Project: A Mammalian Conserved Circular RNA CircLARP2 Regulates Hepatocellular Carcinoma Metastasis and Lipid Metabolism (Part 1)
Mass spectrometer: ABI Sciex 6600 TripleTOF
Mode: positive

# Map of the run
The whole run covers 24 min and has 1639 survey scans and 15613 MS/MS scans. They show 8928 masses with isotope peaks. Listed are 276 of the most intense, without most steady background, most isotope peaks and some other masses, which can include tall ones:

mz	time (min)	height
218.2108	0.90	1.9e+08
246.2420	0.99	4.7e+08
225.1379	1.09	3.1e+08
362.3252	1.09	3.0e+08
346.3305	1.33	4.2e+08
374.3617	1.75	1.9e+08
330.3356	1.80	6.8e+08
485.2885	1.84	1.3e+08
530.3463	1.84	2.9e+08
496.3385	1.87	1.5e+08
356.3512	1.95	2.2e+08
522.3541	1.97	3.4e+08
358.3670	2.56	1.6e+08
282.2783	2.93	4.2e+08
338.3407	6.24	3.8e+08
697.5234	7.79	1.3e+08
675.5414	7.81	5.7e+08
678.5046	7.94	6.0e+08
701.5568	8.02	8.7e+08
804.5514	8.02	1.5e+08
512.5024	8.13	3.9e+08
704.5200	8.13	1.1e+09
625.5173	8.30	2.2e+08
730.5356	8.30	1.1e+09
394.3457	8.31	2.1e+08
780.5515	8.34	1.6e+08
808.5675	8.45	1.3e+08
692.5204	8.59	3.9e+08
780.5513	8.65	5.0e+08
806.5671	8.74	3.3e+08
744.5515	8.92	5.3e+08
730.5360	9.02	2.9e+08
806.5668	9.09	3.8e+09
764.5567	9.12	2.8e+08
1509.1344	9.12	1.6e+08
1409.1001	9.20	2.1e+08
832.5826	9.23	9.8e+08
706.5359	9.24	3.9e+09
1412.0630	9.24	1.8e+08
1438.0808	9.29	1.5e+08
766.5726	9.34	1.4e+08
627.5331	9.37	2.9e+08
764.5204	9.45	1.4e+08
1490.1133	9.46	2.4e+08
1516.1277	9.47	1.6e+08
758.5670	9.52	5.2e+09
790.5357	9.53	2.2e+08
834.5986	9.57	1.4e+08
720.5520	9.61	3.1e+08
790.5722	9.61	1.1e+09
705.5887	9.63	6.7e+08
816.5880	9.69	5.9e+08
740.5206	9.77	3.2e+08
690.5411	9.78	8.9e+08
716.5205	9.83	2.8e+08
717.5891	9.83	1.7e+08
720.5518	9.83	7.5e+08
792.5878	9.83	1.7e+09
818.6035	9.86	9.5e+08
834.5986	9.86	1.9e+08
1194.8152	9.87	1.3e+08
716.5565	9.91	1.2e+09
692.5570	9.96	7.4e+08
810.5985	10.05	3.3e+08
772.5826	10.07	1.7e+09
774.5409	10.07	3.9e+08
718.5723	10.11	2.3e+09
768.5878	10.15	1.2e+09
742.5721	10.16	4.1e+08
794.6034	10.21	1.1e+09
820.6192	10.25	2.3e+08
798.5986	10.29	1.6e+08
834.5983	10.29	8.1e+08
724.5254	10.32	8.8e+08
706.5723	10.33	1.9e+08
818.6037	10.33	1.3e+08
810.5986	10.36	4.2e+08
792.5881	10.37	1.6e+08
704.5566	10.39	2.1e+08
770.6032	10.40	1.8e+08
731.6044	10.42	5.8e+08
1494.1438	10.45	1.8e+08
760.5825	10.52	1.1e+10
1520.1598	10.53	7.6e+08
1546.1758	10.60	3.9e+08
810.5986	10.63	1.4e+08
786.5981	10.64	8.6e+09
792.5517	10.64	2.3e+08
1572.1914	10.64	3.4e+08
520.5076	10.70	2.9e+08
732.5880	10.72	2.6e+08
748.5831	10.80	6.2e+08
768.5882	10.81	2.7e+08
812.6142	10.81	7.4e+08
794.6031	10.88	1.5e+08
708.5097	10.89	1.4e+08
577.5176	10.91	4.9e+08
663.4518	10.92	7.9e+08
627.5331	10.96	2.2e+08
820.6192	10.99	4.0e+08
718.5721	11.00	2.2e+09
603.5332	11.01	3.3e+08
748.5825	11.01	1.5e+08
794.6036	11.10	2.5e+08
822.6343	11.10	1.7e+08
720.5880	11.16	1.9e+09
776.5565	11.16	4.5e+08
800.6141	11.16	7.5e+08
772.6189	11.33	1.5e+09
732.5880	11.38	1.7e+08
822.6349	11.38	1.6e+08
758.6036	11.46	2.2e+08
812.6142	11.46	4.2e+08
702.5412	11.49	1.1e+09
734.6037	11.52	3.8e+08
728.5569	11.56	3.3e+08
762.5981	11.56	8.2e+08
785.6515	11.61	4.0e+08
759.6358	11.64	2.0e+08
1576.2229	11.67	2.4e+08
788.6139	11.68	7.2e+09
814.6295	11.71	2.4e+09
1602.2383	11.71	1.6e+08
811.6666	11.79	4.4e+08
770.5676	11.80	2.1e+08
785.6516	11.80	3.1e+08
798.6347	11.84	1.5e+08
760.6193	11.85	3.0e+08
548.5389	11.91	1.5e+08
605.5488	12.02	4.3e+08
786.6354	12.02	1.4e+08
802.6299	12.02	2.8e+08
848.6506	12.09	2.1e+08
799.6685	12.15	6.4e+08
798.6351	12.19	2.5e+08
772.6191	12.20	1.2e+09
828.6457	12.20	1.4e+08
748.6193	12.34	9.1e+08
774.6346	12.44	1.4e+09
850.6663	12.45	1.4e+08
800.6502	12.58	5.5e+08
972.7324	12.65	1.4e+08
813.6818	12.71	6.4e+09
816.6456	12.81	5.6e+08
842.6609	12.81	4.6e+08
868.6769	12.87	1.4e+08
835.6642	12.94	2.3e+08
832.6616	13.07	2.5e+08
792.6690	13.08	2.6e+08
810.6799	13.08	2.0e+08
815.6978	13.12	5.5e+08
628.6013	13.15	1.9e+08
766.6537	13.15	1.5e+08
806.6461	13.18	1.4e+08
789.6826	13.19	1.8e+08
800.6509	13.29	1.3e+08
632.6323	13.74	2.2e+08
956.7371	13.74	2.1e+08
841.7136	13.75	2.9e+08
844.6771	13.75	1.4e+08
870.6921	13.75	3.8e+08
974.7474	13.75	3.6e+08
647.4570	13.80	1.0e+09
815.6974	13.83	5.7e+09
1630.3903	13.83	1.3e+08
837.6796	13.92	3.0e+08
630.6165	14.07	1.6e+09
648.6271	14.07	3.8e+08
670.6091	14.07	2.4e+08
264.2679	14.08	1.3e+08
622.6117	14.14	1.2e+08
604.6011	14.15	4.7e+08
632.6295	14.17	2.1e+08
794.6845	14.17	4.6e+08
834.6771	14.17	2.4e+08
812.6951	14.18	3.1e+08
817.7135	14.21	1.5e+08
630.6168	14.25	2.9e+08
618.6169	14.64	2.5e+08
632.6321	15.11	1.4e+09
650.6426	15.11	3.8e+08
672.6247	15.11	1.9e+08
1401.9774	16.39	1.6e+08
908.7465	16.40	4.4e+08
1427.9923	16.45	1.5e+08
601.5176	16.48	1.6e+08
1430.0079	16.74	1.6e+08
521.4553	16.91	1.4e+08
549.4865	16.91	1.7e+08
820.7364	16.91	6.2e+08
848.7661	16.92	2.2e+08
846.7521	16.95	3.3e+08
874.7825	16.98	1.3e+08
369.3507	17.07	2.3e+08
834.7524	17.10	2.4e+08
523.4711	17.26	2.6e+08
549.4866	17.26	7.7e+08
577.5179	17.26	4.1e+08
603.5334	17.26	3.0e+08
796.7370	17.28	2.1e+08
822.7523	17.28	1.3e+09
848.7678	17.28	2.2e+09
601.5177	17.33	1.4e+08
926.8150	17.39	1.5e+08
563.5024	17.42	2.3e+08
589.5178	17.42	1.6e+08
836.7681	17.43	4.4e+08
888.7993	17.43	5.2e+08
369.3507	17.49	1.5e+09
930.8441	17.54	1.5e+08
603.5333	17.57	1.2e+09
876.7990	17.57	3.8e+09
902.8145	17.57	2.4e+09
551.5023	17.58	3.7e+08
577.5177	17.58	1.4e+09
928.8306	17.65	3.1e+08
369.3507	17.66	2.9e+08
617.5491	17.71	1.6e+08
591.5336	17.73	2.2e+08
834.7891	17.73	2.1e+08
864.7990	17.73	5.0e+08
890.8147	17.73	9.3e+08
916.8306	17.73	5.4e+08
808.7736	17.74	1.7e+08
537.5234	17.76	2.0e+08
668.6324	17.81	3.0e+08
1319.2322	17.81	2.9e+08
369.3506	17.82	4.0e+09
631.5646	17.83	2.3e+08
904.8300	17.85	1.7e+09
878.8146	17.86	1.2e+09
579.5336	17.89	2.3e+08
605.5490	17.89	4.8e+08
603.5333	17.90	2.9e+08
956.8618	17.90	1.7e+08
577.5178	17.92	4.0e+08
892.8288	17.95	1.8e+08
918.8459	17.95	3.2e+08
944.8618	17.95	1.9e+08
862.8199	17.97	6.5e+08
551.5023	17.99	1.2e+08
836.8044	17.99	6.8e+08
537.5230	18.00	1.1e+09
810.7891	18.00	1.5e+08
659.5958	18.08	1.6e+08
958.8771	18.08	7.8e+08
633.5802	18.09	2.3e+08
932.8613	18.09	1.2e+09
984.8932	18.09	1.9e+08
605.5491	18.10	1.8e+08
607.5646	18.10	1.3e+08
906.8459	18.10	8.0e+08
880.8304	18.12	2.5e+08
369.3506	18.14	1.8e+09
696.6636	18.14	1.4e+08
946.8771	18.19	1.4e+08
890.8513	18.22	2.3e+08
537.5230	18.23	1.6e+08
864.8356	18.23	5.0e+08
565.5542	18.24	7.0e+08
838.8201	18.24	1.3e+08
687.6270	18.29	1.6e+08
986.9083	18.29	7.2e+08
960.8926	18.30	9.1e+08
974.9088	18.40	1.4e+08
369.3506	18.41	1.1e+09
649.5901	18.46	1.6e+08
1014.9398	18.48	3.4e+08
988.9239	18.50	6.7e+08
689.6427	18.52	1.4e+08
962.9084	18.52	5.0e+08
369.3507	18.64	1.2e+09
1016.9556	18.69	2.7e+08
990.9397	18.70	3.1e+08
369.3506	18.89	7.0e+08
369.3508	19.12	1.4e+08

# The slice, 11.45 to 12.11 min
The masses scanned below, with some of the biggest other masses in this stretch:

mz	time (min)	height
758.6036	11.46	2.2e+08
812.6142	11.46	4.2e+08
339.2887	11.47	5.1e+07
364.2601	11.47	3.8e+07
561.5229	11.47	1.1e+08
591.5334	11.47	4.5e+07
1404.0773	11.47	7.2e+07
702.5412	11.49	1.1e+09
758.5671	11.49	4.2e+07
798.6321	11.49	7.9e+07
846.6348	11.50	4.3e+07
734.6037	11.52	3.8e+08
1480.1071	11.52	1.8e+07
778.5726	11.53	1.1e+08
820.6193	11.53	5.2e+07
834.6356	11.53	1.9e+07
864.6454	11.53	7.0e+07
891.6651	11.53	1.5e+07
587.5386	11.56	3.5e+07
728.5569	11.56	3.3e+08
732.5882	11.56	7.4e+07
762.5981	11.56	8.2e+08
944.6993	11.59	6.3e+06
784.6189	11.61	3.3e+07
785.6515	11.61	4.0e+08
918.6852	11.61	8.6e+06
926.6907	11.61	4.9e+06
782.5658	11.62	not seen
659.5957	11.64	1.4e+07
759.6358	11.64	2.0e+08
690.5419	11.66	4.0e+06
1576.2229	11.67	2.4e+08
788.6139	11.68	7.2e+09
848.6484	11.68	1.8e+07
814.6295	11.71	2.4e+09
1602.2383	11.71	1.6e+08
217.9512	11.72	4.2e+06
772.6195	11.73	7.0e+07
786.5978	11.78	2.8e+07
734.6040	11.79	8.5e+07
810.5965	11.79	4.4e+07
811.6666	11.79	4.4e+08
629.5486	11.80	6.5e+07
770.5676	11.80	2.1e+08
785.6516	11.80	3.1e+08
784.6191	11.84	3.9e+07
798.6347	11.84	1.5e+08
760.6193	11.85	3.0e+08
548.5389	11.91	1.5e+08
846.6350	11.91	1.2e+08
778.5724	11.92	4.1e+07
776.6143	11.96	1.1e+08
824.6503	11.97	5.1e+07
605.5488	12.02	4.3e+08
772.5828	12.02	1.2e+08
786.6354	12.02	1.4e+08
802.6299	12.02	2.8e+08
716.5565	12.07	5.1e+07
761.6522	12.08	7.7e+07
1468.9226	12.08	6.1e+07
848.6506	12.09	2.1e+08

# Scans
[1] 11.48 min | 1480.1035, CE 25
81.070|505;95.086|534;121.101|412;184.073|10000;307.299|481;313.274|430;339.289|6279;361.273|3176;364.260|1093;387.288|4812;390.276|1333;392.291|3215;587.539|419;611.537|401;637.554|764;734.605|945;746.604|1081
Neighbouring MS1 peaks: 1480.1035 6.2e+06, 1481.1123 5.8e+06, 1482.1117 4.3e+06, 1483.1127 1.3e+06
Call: Ion formula probably C84H157N2O14P2+. This ion alone may not settle the call. Estimated probability 0.54.
Peaks:
  392.291 = C24H40O4+•
  390.276 = C20H41NO4P+
  364.260 = C22H36O4+•
  339.289 = C21H39O3+
  313.274 = C19H37O3+
  307.299 = C21H39O+
  184.073 = C5H15NO4P+
  121.101 = C9H13+
  95.086 = C7H11+
  81.070 = C6H9+

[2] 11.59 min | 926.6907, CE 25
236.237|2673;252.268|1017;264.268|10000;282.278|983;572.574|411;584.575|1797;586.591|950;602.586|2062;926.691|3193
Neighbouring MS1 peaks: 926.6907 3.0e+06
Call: Tentatively the lipid Hex2Cer 40:2;O2 (C52H97NO13, [M+H-H2O]+). Estimated probability 0.54.
Peaks:
  926.691 = C52H96NO12+ precursor
  602.586 = C40H76NO2+
  586.591 = C40H76NO+
  584.575 = C40H74NO+
  282.278 = C18H36NO+
  264.268 = C18H34N+
  252.268 = C17H34N+
  236.237 = C16H30N+

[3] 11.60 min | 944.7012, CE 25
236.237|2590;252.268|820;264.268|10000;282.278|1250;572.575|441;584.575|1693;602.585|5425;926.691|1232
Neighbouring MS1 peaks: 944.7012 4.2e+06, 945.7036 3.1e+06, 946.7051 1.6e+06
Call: Elutes with scan 2, and the two masses fit one molecule, C52H97NO13, as [M+H-H2O]+ there and [M+H]+ here. Likely the lipid Hex2Cer 40:2;O2 (C52H97NO13, [M+H]+). Estimated probability 0.70.
Peaks:
  926.691 = C52H96NO12+ (H2O lost)
  584.575 = C40H74NO+
  282.278 = C18H36NO+
  264.268 = C18H34N+
  252.268 = C17H34N+
  236.237 = C16H30N+

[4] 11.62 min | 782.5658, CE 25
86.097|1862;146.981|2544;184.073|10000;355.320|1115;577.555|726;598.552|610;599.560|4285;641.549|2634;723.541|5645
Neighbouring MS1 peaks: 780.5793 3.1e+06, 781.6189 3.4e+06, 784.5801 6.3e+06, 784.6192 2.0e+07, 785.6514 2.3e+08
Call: Composition C42H82NNaO8P+; not identified further. Estimated probability 0.98. Likely class: Glycerophospholipids. This ion alone may not settle the call.
Peaks:
  641.549 = C40H74NaO4+
  599.560 = C37H75O5+
  598.552 = C38H73NNaO2+
  355.320 = C22H43O3+
  146.981 = C2H5NaO4P+
  86.097 = C5H12N+

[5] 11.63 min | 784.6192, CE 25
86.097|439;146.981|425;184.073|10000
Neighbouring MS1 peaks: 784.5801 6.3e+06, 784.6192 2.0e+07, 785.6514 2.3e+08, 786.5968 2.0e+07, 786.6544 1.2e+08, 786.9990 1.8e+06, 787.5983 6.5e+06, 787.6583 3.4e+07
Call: Ion C45H87NO7P+, likely [M+H]+ of C45H86NO7P; structure open. Estimated probability 0.93. Likely class: Glycerophospholipids.
Peaks:
  184.073 = C5H15NO4P+
  86.097 = C5H12N+

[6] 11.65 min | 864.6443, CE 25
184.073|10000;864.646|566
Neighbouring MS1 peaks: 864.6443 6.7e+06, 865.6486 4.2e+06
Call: Ion C50H91NO8P+, likely [M+H]+ of C50H90NO8P; structure open. Estimated probability 1.00. Likely class: Glycerophospholipids.
Peaks:
  864.646 = C50H91NO8P+ precursor
  184.073 = C5H15NO4P+

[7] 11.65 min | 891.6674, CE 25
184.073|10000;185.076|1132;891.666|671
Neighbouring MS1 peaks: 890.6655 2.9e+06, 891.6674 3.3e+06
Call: Likely the lipid PC 44:6 (C52H92NO8P, [M+H]+). What was isolated is the M+1 isotope of that ion. Estimated probability 0.80.

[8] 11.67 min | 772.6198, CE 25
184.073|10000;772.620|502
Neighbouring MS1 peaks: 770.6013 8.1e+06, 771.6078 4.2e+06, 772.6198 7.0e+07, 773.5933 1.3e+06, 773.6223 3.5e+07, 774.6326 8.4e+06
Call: Lipid PC O-36:2 (C44H86NO7P, [M+H]+); chains and positions are not fixed. Estimated probability 0.97.
Peaks:
  772.620 = C44H87NO7P+ precursor
  184.073 = C5H15NO4P+

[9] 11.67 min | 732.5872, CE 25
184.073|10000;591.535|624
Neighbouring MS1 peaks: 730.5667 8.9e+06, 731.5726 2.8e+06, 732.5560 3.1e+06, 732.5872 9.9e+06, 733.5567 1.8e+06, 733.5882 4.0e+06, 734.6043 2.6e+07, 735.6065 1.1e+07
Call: Lipid PC O-33:1 (C41H82NO7P, [M+H]+); chains and positions are not fixed. Estimated probability 0.99.
Peaks:
  591.535 = C38H71O4+
  184.073 = C5H15NO4P+

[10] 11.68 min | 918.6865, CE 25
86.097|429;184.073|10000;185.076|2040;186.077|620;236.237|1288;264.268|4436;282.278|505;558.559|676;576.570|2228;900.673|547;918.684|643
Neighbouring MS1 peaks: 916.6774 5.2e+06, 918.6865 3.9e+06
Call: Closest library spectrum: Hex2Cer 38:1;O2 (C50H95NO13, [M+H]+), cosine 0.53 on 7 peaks; too weak to name it.

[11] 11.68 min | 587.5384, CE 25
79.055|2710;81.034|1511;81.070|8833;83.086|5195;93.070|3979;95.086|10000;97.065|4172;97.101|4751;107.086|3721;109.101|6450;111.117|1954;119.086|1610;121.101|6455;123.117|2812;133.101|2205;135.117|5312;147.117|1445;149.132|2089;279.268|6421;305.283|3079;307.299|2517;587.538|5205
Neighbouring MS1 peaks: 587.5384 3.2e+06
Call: Ion formula probably C39H71O3+. Estimated probability 0.53.
Peaks:
  587.538 = C39H71O3+ precursor
  279.268 = C19H35O+
  149.132 = C11H17+
  147.117 = C11H15+
  135.117 = C10H15+
  133.101 = C10H13+
  123.117 = C9H15+
  121.101 = C9H13+
  119.086 = C9H11+
  111.117 = C8H15+
  109.101 = C8H13+
  107.086 = C8H11+
  97.101 = C7H13+
  97.065 = C6H9O+
  95.086 = C7H11+
  93.070 = C7H9+
  83.086 = C6H11+
  81.070 = C6H9+
  81.034 = C5H5O+
  79.055 = C6H7+

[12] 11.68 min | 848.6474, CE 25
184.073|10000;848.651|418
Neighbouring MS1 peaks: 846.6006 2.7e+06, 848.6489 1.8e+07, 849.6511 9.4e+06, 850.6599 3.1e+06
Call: Ion C50H91NO7P+, likely [M+H]+ of C50H90NO7P; structure open. Estimated probability 0.86. Likely class: Glycerophospholipids. A better scan would help confirm this.
Peaks:
  848.651 = C50H91NO7P+ precursor
  184.073 = C5H15NO4P+

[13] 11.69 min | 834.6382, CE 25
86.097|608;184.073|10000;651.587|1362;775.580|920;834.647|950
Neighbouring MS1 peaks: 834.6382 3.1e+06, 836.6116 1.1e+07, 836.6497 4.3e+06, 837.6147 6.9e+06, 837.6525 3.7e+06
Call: Composition C49H89NO7P+; not identified further. Estimated probability 0.95.
Peaks:
  834.647 = C49H89NO7P+ precursor
  651.587 = C48H75+
  184.073 = C5H15NO4P+
  86.097 = C5H12N+

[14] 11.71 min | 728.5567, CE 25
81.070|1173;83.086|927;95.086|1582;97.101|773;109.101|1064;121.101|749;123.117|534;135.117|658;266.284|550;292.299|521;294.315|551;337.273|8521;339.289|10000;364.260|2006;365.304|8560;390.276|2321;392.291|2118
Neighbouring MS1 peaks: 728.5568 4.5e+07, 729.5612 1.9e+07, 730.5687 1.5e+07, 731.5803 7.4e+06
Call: Ion C41H79NO7P+, likely [M+H]+ of C41H78NO7P; structure open. Estimated probability 0.99. Likely class: Glycerophospholipids.
Peaks:
  392.291 = C20H43NO4P+
  390.276 = C20H41NO4P+
  365.304 = C23H41O3+
  364.260 = C18H39NO4P+
  339.289 = C21H39O3+
  337.273 = C21H37O3+
  294.315 = C20H40N+
  292.299 = C20H38N+
  266.284 = C18H36N+
  135.117 = C10H15+
  123.117 = C9H15+
  121.101 = C9H13+
  109.101 = C8H13+
  97.101 = C7H13+
  95.086 = C7H11+
  83.086 = C6H11+
  81.070 = C6H9+

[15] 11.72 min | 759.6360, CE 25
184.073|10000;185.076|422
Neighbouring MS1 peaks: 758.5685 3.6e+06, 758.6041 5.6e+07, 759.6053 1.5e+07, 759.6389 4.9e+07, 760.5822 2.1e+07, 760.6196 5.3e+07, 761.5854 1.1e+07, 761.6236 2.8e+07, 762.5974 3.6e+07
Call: Lipid SM 38:1;O2 (C43H87N2O6P, [M+H]+); chains and positions are not fixed. Estimated probability 1.00.
Peaks:
  184.073 = C5H15NO4P+

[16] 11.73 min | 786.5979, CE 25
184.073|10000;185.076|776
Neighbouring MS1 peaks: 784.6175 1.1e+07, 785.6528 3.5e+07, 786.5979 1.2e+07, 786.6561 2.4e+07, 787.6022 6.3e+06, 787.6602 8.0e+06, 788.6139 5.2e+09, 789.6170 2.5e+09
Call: Composition C44H85NO8P+; not identified further. Estimated probability 1.00. Likely class: Glycerophospholipids.
Peaks:
  184.073 = C5H15NO4P+

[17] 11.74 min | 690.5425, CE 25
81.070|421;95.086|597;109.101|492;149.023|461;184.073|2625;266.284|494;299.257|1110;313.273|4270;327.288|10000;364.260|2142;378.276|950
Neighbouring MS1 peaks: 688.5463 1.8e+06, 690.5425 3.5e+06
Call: Composition C38H77NO7P+; not identified further.

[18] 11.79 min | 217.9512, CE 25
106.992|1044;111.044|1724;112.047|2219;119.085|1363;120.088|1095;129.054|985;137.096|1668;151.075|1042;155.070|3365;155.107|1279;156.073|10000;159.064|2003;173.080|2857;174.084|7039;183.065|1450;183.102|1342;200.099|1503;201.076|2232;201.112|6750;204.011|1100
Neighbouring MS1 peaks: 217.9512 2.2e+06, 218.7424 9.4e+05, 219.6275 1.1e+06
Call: Not annotated.

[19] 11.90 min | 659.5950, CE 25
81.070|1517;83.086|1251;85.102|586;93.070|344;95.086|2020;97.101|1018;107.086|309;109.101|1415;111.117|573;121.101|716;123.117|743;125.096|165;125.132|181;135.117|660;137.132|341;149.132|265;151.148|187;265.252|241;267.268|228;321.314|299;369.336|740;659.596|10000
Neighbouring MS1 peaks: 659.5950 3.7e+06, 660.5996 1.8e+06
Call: Composition C43H79O4+; not identified further. Estimated probability 0.99. Likely class: Glycerolipids.
Peaks:
  659.596 = C43H79O4+ precursor
  369.336 = C23H45O3+
  267.268 = C18H35O+
  265.252 = C18H33O+
  151.148 = C11H19+
  149.132 = C11H17+
  137.132 = C10H17+
  135.117 = C10H15+
  125.132 = C9H17+
  125.096 = C8H13O+
  123.117 = C9H15+
  121.101 = C9H13+
  111.117 = C8H15+
  109.101 = C8H13+
  107.086 = C8H11+
  97.101 = C7H13+
  95.086 = C7H11+
  93.070 = C7H9+
  85.102 = C6H13+
  83.086 = C6H11+
  81.070 = C6H9+

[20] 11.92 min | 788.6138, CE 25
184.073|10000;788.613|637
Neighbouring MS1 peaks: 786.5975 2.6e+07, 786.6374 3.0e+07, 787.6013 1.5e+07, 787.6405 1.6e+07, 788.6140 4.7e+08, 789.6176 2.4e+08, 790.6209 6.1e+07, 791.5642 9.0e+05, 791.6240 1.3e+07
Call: Ion C44H87NO8P+, likely [M+H]+ of C44H86NO8P; structure open. Estimated probability 0.99. Likely class: Glycerophospholipids.
Peaks:
  788.613 = C44H87NO8P+ precursor
  184.073 = C5H15NO4P+

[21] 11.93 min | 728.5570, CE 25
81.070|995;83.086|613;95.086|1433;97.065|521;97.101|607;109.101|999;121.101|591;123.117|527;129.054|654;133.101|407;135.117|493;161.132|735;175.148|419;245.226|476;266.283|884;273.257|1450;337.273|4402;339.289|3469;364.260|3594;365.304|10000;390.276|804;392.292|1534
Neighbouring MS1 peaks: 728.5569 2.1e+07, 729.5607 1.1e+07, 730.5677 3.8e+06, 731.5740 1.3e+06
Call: Ion C41H79NO7P+, likely [M+H]+ of C41H78NO7P; structure open. Estimated probability 0.99. Likely class: Glycerophospholipids.
Peaks:
  392.292 = C20H43NO4P+
  365.304 = C23H41O3+
  364.260 = C22H36O4+•
  339.289 = C21H39O3+
  337.273 = C21H37O3+
  273.257 = C20H33+
  266.283 = C18H36N+
  245.226 = C18H29+
  175.148 = C13H19+
  161.132 = C12H17+
  135.117 = C10H15+
  133.101 = C10H13+
  129.054 = C6H9O3+
  123.117 = C9H15+
  121.101 = C9H13+
  109.101 = C8H13+
  97.101 = C7H13+
  97.065 = C6H9O+
  95.086 = C7H11+
  83.086 = C6H11+
  81.070 = C6H9+

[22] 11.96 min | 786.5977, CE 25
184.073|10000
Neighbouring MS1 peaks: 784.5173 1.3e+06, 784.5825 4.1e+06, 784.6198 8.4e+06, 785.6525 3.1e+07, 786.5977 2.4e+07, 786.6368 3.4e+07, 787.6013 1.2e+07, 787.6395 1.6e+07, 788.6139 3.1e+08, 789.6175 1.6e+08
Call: Composition C44H85NO8P+; not identified further. Estimated probability 1.00. Likely class: Glycerophospholipids.
Peaks:
  184.073 = C5H15NO4P+

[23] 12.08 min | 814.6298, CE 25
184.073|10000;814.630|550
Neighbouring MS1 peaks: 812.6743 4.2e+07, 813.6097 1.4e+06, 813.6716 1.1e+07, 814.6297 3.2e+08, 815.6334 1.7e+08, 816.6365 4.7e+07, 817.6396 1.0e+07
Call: Ion C46H89NO8P+, likely [M+H]+ of C46H88NO8P; structure open. Estimated probability 0.95. Likely class: Glycerophospholipids.
Peaks:
  814.630 = C46H89NO8P+ precursor
  184.073 = C5H15NO4P+

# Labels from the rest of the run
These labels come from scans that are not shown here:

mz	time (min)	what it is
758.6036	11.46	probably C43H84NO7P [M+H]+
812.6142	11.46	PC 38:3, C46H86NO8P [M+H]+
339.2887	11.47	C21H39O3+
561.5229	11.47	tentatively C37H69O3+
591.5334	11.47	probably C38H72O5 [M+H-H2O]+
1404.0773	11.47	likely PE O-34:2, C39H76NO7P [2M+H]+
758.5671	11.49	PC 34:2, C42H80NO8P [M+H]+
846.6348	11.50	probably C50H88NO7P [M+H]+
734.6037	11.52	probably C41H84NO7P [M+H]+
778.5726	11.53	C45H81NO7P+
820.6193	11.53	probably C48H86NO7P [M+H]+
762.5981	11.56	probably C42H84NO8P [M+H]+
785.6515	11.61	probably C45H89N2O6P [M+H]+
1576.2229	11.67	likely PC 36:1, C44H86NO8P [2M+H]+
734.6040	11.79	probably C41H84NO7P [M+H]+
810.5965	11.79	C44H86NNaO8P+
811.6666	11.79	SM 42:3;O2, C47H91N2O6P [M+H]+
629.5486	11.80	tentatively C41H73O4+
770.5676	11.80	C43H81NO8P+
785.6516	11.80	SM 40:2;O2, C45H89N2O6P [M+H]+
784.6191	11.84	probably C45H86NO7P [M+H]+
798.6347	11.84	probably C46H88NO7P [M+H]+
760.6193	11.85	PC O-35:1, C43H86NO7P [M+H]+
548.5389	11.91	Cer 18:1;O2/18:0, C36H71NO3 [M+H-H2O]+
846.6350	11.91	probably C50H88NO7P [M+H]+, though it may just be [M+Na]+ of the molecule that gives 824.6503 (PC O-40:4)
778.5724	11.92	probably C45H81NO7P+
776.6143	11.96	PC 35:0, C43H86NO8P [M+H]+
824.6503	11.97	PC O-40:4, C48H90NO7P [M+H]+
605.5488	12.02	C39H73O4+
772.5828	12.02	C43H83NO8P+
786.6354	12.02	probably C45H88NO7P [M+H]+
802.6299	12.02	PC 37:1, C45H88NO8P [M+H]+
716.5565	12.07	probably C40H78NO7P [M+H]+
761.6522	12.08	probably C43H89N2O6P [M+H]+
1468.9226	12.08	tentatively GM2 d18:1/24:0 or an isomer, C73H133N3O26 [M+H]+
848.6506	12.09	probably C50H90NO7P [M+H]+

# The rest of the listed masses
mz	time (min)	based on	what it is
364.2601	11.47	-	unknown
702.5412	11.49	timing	probably [M+H]+ of the molecule that gives 1404.0773 (likely PE O-34:2)
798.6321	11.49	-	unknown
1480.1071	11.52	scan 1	tentatively C84H157N2O14P2+
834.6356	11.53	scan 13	C49H89NO7P+
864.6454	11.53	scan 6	probably C50H90NO8P [M+H]+
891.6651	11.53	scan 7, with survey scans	probably an isotope peak of 890.6606
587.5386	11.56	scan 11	tentatively C39H71O3+
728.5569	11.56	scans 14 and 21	probably C41H78NO7P [M+H]+
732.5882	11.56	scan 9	PC O-33:1, C41H82NO7P [M+H]+
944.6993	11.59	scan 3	likely Hex2Cer 40:2;O2, C52H97NO13 [M+H]+
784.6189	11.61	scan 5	probably C45H86NO7P [M+H]+
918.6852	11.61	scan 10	unknown
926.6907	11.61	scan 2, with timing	probably [M+H-H2O]+ of the molecule that gives 944.6993 (likely Hex2Cer 40:2;O2)
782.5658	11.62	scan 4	probably C42H82NNaO8P+ (not in the survey scan, so doubtful)
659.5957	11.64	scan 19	C43H79O4+
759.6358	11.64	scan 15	SM 38:1;O2, C43H87N2O6P [M+H]+
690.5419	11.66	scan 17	probably C38H77NO7P+
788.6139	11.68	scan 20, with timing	probably [M+H]+ of the molecule that gives 1576.2229 (likely PC 36:1)
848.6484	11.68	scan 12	probably C50H90NO7P [M+H]+
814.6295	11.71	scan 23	probably C46H88NO8P [M+H]+
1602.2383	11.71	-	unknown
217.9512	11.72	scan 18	unknown
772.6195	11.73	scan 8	PC O-36:2, C44H86NO7P [M+H]+
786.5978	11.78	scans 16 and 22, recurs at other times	C44H85NO8P+ (perhaps background, or a peak's tail)

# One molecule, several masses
- At 11.47 min, 2 masses probably come from one molecule, likely PE O-34:2 (C39H76NO7P): 1404.0773 [2M+H]+ and 702.5412 [M+H]+.
- At 11.59 min, 2 masses probably come from one molecule, likely Hex2Cer 40:2;O2 (C52H97NO13): 944.6993 [M+H]+ and 926.6907 [M+H-H2O]+.
- At 11.67 min, 2 masses probably come from one molecule, likely PC 36:1 (C44H86NO8P): 1576.2229 [2M+H]+ and 788.6139 [M+H]+.